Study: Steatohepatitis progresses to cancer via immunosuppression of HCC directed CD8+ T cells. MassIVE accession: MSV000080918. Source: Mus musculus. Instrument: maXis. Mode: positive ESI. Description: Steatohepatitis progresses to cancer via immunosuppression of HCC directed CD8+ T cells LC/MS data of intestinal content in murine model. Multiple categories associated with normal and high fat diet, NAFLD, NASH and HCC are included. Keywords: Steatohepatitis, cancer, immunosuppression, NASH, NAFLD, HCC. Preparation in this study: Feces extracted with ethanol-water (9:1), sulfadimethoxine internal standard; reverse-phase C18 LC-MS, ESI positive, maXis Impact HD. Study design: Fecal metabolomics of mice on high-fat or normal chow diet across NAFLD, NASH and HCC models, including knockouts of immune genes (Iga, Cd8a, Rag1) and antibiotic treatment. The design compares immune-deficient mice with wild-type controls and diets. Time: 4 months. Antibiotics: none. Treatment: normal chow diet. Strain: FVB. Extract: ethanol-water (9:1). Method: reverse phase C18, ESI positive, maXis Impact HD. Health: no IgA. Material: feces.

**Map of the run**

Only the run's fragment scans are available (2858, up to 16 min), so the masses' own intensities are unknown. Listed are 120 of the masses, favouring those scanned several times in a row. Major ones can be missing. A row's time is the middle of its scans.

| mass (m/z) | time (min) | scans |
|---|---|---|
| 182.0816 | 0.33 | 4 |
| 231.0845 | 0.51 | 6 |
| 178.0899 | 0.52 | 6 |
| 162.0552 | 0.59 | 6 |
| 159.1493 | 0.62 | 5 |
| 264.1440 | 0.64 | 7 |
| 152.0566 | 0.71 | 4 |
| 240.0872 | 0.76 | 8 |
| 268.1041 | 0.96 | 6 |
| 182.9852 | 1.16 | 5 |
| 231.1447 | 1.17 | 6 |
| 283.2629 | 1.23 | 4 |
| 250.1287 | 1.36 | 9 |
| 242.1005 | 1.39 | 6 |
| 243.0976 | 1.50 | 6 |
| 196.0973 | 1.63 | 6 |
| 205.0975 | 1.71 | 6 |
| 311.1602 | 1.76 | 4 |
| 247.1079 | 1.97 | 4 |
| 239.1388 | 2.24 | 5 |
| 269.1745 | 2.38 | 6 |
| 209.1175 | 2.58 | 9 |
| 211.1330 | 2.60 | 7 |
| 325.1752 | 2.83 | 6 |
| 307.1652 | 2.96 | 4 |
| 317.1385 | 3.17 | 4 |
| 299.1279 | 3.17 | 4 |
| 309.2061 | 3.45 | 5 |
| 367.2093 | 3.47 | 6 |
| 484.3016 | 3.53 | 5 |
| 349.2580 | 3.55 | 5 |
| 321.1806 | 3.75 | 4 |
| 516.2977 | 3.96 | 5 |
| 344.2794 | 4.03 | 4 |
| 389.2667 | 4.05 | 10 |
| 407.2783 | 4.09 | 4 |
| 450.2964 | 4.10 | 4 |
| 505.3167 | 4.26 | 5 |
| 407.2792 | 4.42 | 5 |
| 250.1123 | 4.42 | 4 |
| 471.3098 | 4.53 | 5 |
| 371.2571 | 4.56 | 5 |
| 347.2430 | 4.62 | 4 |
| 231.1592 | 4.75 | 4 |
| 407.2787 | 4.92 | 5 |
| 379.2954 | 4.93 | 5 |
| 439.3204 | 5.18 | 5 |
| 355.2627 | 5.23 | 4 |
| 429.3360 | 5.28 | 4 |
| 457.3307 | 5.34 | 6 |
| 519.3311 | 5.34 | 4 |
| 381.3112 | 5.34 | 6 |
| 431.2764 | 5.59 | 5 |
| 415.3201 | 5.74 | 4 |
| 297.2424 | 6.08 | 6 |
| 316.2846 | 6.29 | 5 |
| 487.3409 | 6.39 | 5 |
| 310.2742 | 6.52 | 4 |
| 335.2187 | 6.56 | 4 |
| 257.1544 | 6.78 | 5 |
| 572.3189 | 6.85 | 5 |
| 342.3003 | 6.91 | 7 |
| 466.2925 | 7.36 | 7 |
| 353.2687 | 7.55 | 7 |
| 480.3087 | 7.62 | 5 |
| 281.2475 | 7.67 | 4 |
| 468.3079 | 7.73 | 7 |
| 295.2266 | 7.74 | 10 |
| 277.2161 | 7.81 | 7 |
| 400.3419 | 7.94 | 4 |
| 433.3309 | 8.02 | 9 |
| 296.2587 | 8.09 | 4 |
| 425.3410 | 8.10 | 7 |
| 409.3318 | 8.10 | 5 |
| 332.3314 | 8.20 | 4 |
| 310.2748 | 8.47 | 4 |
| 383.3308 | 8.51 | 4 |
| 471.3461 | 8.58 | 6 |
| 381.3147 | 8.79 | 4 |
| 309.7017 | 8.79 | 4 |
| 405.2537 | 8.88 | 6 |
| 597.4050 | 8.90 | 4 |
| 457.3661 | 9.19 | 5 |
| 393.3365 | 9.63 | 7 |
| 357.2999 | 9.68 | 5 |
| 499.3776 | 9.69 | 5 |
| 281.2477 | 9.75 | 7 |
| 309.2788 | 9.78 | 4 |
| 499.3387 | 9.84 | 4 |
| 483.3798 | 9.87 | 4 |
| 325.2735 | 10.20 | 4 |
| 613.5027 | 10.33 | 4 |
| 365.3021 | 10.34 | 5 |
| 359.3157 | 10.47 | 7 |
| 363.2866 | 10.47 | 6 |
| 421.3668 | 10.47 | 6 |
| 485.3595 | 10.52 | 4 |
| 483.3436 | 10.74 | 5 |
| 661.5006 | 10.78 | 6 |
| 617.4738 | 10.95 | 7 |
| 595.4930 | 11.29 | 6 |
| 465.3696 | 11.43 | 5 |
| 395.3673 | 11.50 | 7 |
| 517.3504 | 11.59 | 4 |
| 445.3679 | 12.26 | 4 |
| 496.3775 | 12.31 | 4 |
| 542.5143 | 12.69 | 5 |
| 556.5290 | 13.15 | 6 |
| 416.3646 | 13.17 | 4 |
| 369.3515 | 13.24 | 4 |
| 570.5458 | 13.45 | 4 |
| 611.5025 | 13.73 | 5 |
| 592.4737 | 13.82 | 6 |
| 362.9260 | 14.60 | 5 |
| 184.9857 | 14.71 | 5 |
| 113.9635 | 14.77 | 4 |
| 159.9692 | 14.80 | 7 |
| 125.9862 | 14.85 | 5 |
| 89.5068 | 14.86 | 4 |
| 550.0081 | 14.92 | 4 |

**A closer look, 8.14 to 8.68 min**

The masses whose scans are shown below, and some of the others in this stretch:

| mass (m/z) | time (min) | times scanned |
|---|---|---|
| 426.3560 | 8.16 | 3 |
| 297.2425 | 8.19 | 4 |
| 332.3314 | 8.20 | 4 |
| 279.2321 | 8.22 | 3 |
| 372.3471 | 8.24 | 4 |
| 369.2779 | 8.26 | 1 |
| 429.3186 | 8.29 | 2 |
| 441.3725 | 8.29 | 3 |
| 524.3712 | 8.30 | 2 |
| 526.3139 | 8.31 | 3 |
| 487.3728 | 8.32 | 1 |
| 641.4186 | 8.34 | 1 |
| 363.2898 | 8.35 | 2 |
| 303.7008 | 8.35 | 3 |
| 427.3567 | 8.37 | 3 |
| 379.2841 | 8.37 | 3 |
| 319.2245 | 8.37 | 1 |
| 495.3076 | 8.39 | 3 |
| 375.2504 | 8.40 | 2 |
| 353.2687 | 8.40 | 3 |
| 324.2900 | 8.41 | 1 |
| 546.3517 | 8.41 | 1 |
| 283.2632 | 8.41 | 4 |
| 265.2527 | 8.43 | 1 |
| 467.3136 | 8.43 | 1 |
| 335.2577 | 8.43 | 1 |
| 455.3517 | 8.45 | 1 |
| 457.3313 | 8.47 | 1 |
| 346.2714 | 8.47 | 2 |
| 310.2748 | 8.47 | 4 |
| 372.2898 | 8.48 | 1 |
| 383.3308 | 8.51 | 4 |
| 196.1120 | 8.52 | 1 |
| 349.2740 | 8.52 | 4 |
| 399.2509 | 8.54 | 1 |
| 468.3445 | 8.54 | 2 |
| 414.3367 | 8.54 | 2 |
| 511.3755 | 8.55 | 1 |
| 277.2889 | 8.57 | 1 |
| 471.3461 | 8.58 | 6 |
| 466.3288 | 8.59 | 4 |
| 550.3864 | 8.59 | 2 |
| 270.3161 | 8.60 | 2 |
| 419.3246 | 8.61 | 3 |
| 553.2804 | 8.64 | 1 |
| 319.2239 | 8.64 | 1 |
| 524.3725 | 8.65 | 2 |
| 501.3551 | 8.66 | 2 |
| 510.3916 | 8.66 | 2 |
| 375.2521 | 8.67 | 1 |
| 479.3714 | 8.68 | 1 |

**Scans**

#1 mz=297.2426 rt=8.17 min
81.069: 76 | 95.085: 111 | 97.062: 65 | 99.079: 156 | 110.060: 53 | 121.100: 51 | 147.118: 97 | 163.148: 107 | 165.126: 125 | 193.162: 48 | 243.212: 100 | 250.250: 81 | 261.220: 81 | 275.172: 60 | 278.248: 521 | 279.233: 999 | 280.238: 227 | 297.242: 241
Likely formula C18H32O3 ([M+H]+, ion C18H33O3+).
Annotated peaks:
m/z 297.242 precursor
m/z 279.233 C18H31O2+
m/z 261.220 C18H29O+
m/z 163.148 C12H19+
m/z 121.100 C9H13+
m/z 95.085 C7H11+
m/z 81.069 C6H9+

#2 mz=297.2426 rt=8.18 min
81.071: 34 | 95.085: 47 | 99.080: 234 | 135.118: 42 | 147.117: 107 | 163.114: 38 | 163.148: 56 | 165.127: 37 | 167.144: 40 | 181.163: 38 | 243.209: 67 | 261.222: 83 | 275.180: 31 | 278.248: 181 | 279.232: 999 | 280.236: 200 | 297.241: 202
Likely formula C18H32O3 ([M+H]+, ion C18H33O3+). Likely class: Fatty Acyls.
Annotated peaks:
m/z 297.241 precursor
m/z 279.232 C18H31O2+
m/z 261.222 C18H29O+
m/z 167.144 C11H19O+
m/z 163.148 C12H19+
m/z 147.117 C11H15+
m/z 99.080 C6H11O+
m/z 95.085 C7H11+

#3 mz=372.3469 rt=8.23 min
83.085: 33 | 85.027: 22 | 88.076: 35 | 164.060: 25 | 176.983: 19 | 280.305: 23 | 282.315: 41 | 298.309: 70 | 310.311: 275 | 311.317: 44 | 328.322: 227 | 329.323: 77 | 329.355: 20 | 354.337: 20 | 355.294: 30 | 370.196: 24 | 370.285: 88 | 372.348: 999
Ion formula C22H46NO3+; adduct and structure open.
Annotated peaks:
m/z 372.348 precursor
m/z 354.337 C22H44NO2+
m/z 328.322 C20H42NO2+
m/z 310.311 C20H40NO+
m/z 282.315 C19H40N+
m/z 88.076 C4H10NO+
m/z 83.085 C6H11+

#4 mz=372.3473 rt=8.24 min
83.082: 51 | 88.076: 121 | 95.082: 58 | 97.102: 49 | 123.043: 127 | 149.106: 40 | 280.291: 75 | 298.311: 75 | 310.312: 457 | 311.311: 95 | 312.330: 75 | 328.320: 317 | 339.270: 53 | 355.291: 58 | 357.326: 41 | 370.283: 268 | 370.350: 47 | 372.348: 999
Ion formula C22H46NO3+; adduct and structure open.
Annotated peaks:
m/z 372.348 precursor
m/z 328.320 C20H42NO2+
m/z 310.312 C20H40NO+
m/z 298.311 C19H40NO+
m/z 97.102 C7H13+
m/z 88.076 C4H10NO+

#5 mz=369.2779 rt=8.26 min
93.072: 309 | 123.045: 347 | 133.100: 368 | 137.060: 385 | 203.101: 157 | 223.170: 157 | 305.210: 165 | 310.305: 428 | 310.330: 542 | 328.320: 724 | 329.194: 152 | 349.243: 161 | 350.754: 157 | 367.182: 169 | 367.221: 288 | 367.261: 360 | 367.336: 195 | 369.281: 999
By mass alone: 137.060 C8H9O2+. Formula: undetermined. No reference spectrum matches.

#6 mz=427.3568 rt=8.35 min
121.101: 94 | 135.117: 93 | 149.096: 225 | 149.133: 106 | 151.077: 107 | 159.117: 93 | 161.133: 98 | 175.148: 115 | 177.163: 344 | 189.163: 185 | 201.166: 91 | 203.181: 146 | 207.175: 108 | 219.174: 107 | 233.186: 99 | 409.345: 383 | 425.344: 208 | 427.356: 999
Ion formula C29H47O2+; adduct and structure open.
Annotated peaks:
m/z 427.356 precursor
m/z 409.345 C29H45O+
m/z 219.174 C15H23O+
m/z 207.175 C14H23O+
m/z 189.163 C14H21+
m/z 177.163 C13H21+
m/z 175.148 C13H19+
m/z 161.133 C12H17+
m/z 159.117 C12H15+
m/z 149.133 C11H17+
m/z 149.096 C10H13O+
m/z 135.117 C10H15+
m/z 121.101 C9H13+

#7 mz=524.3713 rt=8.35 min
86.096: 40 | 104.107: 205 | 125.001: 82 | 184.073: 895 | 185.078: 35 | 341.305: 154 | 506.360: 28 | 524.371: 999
Fragments are those of a lysophosphatidylcholine. Mass fits LPC 18:0, C26H54NO7P, as [M+H]+.
Annotated peaks:
m/z 524.371 precursor
m/z 341.305 C21H41O3+
m/z 184.073 C5H15NO4P+
m/z 125.001 C2H6O4P+
m/z 104.107 C5H14NO+
m/z 86.096 C5H12N+

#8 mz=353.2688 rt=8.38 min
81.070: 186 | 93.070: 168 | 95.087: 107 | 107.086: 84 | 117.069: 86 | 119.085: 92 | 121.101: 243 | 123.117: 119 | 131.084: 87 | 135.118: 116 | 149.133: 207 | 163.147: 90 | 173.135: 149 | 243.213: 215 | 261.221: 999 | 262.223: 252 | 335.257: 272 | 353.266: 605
C21H36O4, [M+H]+: MG 18:3 or an isomer (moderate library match). Compound class: monoacylglycerol.
Annotated peaks:
m/z 353.266 precursor
m/z 335.257 C21H35O3+
m/z 261.221 C18H29O+
m/z 149.133 C11H17+
m/z 135.118 C10H15+
m/z 123.117 C9H15+
m/z 121.101 C9H13+
m/z 119.085 C9H11+
m/z 117.069 C9H9+
m/z 107.086 C8H11+
m/z 93.070 C7H9+
m/z 81.070 C6H9+

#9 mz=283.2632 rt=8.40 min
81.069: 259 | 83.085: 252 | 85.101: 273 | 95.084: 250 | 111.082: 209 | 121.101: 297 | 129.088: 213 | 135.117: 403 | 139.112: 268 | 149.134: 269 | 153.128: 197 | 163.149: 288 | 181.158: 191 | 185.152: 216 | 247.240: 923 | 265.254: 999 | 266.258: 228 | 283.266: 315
Ion formula C18H35O2+; adduct and structure open.
Annotated peaks:
m/z 283.266 precursor
m/z 265.254 C18H33O+
m/z 181.158 C12H21O+
m/z 153.128 C10H17O+
m/z 139.112 C9H15O+
m/z 135.117 C10H15+
m/z 121.101 C9H13+
m/z 85.101 C6H13+
m/z 83.085 C6H11+
m/z 81.069 C6H9+

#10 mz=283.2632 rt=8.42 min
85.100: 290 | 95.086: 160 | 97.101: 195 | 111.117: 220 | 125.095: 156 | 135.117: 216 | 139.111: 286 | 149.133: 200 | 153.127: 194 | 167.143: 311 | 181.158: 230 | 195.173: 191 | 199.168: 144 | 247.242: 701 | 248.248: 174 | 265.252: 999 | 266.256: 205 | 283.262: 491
Ion formula C18H35O2+; adduct and structure open.
Annotated peaks:
m/z 283.262 precursor
m/z 265.252 C18H33O+
m/z 247.242 C18H31+
m/z 181.158 C12H21O+
m/z 167.143 C11H19O+
m/z 153.127 C10H17O+
m/z 149.133 C11H17+
m/z 139.111 C9H15O+
m/z 135.117 C10H15+
m/z 111.117 C8H15+
m/z 97.101 C7H13+
m/z 95.086 C7H11+
m/z 85.100 C6H13+

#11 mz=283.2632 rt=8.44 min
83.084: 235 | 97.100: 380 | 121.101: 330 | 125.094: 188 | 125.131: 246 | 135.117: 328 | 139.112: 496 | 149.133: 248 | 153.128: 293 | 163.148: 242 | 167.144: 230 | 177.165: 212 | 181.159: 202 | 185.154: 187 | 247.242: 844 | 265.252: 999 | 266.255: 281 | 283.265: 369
Ion formula C18H35O2+; adduct and structure open.
Annotated peaks:
m/z 283.265 precursor
m/z 265.252 C18H33O+
m/z 247.242 C18H31+
m/z 185.154 C11H21O2+
m/z 181.159 C12H21O+
m/z 167.144 C11H19O+
m/z 153.128 C10H17O+
m/z 149.133 C11H17+
m/z 139.112 C9H15O+
m/z 135.117 C10H15+
m/z 121.101 C9H13+
m/z 97.100 C7H13+

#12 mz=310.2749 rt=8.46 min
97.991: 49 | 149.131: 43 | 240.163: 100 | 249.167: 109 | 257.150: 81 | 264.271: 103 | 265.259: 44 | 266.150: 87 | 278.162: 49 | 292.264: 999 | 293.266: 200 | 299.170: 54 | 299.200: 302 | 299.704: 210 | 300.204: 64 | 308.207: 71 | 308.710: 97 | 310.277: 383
Ion formula C19H36NO2+; adduct and structure open.

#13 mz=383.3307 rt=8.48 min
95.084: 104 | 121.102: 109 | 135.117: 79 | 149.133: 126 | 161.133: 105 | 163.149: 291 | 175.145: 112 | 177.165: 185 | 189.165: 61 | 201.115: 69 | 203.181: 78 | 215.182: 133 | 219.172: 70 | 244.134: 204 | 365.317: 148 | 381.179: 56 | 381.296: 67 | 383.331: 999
Tentative composition C27H43O+. This scan alone may not settle the call.

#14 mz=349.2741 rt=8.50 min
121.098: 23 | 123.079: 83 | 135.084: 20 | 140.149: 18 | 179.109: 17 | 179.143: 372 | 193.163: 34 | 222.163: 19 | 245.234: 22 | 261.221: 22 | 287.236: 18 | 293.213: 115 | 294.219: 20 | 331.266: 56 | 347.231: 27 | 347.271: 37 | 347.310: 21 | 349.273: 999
Likely formula C22H36O3 ([M+H]+, ion C22H37O3+).
Annotated peaks:
m/z 349.273 precursor
m/z 261.221 C18H29O+
m/z 179.143 C12H19O+
Ranked candidates for C22H36O3 [M+H]+:
CCCC=Cc1oc(CCCCCCCCCCC(=O)O)c(C)c1C: 29%
12,15-Epoxy-13,14-dimethyleicosa-10,12,14-trienoic acid, CCCCCc1oc(C=CCCCCCCCCC(=O)O)c(C)c1C: 9%
other: 62%

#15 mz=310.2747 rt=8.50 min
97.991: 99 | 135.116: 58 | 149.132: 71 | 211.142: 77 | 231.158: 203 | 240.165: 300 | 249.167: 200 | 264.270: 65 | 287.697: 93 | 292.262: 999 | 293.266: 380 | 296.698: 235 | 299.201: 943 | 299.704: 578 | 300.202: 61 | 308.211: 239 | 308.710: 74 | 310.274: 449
Ion formula C19H36NO2+; adduct and structure open. Much of the strong signal is not assigned to this ion.

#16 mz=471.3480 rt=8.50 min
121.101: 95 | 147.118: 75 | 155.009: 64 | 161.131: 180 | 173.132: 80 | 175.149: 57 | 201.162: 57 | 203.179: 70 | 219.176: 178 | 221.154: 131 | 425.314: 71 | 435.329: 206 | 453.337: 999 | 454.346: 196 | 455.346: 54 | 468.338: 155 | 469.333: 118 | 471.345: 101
Ion formula C30H47O4+; adduct and structure open.
Annotated peaks:
m/z 471.345 precursor
m/z 453.337 C30H45O3+
m/z 221.154 C14H21O2+
m/z 203.179 C15H23+
m/z 173.132 C13H17+
m/z 121.101 C9H13+

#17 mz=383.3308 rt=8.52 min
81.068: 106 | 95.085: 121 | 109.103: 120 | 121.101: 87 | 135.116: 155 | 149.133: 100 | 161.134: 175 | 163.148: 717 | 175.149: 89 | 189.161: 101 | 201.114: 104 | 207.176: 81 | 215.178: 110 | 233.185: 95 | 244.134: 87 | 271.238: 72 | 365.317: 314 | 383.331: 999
Tentative composition C27H43O+. This scan alone may not settle the call.

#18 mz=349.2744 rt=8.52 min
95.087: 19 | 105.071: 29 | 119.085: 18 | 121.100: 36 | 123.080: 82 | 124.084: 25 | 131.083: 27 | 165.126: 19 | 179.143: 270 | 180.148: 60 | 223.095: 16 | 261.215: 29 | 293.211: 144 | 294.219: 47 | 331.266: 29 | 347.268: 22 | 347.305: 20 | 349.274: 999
Tentative composition C22H37O3+.
Annotated peaks:
m/z 349.274 precursor
m/z 294.219 C18H30O3+•
m/z 293.211 C18H29O3+
m/z 179.143 C12H19O+
m/z 123.080 C8H11O+
m/z 119.085 C9H11+
m/z 105.071 C8H9+
Ranked candidates for C22H36O3 [M+H]+:
12,15-Epoxy-13,14-dimethyleicosa-10,12,14-trienoic acid, CCCCCc1oc(C=CCCCCCCCCC(=O)O)c(C)c1C: 14%
CCCC=Cc1oc(CCCCCCCCCCC(=O)O)c(C)c1C: 12%
other: 74%

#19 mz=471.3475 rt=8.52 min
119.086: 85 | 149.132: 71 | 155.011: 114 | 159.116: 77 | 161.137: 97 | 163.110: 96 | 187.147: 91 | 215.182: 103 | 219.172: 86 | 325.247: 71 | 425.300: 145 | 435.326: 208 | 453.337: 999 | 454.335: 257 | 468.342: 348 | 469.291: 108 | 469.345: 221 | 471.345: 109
Ion formula C30H47O4+; adduct and structure open.

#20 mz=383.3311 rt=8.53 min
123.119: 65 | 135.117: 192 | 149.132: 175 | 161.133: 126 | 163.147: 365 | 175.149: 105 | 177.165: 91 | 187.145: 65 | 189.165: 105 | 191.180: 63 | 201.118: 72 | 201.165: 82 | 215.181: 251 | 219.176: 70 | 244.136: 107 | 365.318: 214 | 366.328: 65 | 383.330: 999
Tentative composition C27H43O+. This scan alone may not settle the call.

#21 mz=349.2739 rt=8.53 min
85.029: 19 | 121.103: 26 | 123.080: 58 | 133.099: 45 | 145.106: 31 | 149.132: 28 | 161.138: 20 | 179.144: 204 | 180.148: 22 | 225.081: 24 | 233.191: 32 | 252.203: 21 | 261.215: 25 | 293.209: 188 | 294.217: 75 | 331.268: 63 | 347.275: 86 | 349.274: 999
Likely formula C22H36O3 ([M+H]+, ion C22H37O3+).

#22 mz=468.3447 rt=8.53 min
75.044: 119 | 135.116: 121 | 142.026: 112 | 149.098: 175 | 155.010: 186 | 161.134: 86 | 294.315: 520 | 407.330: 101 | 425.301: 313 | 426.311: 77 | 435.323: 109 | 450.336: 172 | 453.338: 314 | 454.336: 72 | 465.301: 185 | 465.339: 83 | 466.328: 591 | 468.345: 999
Tentative composition C23H51NO6P+.

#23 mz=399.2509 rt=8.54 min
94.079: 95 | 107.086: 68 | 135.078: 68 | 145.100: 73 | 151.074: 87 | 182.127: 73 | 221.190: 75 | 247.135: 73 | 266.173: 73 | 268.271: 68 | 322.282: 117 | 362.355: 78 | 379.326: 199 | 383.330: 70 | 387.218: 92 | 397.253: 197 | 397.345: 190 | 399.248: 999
By mass alone: 107.086 C8H11+. Formula: undetermined. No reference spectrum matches.

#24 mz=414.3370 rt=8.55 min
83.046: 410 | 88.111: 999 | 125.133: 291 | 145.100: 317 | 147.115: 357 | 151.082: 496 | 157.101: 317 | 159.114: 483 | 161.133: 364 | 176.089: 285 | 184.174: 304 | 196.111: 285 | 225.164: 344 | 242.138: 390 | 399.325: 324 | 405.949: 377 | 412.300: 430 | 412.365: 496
Tentative composition C27H44NO2+. This scan alone may not settle the call. Much of the strong signal is not assigned to this ion.

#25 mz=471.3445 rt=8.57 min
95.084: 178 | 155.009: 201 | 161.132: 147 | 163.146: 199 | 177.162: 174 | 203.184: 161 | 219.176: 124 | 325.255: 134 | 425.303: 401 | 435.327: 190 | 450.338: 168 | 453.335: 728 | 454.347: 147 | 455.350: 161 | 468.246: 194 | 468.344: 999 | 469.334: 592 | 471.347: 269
Ion formula C30H47O4+; adduct and structure open. This scan alone may not settle the call.

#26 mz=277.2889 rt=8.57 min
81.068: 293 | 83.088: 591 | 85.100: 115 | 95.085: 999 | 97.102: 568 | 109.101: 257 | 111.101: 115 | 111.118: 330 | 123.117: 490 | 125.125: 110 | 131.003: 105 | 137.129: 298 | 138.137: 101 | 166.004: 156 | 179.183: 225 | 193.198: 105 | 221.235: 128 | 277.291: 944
By mass alone: 123.117 C9H15+, 109.101 C8H13+, 97.102 C7H13+, 95.085 C7H11+. Formula: undetermined. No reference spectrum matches.

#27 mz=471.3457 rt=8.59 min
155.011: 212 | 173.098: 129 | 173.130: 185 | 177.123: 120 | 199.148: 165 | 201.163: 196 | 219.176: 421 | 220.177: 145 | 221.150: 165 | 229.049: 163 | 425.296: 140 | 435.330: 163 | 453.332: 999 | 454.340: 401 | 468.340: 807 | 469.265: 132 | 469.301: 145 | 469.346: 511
Tentative composition C30H47O4+.

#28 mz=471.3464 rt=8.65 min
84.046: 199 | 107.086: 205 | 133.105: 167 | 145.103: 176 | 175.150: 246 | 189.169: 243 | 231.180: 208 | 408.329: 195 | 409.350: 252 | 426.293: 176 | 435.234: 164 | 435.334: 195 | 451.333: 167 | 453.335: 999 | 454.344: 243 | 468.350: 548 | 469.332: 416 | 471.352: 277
Ion formula C30H47O4+; adduct and structure open. Much of the strong signal is not assigned to this ion.

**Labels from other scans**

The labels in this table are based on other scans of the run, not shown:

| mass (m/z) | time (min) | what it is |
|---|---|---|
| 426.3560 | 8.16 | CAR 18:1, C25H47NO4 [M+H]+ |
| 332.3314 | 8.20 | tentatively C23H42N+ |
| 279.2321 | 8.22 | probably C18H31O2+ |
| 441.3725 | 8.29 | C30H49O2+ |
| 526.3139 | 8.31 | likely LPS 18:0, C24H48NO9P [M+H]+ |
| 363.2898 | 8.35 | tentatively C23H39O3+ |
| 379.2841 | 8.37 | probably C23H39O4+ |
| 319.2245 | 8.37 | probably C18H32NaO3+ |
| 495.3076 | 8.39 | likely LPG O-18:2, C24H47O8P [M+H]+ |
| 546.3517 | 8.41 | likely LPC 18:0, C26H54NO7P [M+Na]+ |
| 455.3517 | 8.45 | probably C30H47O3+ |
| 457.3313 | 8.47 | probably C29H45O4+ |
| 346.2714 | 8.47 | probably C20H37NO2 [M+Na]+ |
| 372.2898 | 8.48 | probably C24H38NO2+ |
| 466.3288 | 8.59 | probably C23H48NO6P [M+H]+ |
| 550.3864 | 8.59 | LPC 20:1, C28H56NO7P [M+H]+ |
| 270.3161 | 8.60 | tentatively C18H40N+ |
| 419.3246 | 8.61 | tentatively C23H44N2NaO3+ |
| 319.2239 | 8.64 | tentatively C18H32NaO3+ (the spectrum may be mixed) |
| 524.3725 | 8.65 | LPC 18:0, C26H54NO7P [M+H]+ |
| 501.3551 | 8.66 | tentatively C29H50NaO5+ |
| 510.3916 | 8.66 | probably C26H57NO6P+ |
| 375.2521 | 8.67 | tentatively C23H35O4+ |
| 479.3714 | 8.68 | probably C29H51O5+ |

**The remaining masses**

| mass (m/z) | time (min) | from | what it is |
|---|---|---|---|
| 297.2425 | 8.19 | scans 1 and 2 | probably C18H32O3 [M+H]+ |
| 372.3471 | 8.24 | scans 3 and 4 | C22H46NO3+ |
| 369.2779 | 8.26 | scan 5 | unknown |
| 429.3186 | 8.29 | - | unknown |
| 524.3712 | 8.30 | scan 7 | LPC 18:0, C26H54NO7P [M+H]+ |
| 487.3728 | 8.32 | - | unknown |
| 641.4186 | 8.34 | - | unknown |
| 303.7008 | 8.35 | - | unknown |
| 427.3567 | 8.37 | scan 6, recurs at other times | C29H47O2+ (perhaps background, or a peak's tail) |
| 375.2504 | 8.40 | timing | probably [M+Na]+ of the molecule that gives 353.2687 (tentatively MG 18:3 or an isomer) |
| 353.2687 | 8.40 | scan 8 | tentatively MG 18:3 or an isomer, C21H36O4 [M+H]+ |
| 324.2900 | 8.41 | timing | probably [M+H]+ of the molecule that gives 346.2714 (C20H37NO2) |
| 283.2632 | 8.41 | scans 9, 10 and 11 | C18H35O2+ |
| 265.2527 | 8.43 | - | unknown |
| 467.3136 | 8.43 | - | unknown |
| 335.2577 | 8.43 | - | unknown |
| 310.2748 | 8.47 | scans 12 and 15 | probably C19H36NO2+ |
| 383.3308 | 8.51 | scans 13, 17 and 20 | tentatively C27H43O+ |
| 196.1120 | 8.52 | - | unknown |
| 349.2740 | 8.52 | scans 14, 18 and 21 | probably C22H36O3 [M+H]+ |
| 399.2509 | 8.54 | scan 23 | unknown |
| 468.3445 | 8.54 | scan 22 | tentatively C23H51NO6P+ |
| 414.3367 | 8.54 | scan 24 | tentatively C27H44NO2+ (the spectrum may be mixed) |
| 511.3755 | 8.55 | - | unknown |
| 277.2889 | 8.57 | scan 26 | unknown |
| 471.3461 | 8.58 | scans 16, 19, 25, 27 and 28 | C30H47O4+ |
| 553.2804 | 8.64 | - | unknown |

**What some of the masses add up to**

- At 8.40 min, 2 masses probably come from one molecule, tentatively MG 18:3 or an isomer (C21H36O4): 353.2687 [M+H]+ and 375.2504 [M+Na]+.
- At 8.47 min, 2 masses probably come from one molecule, C20H37NO2: 346.2714 [M+Na]+ and 324.2900 [M+H]+.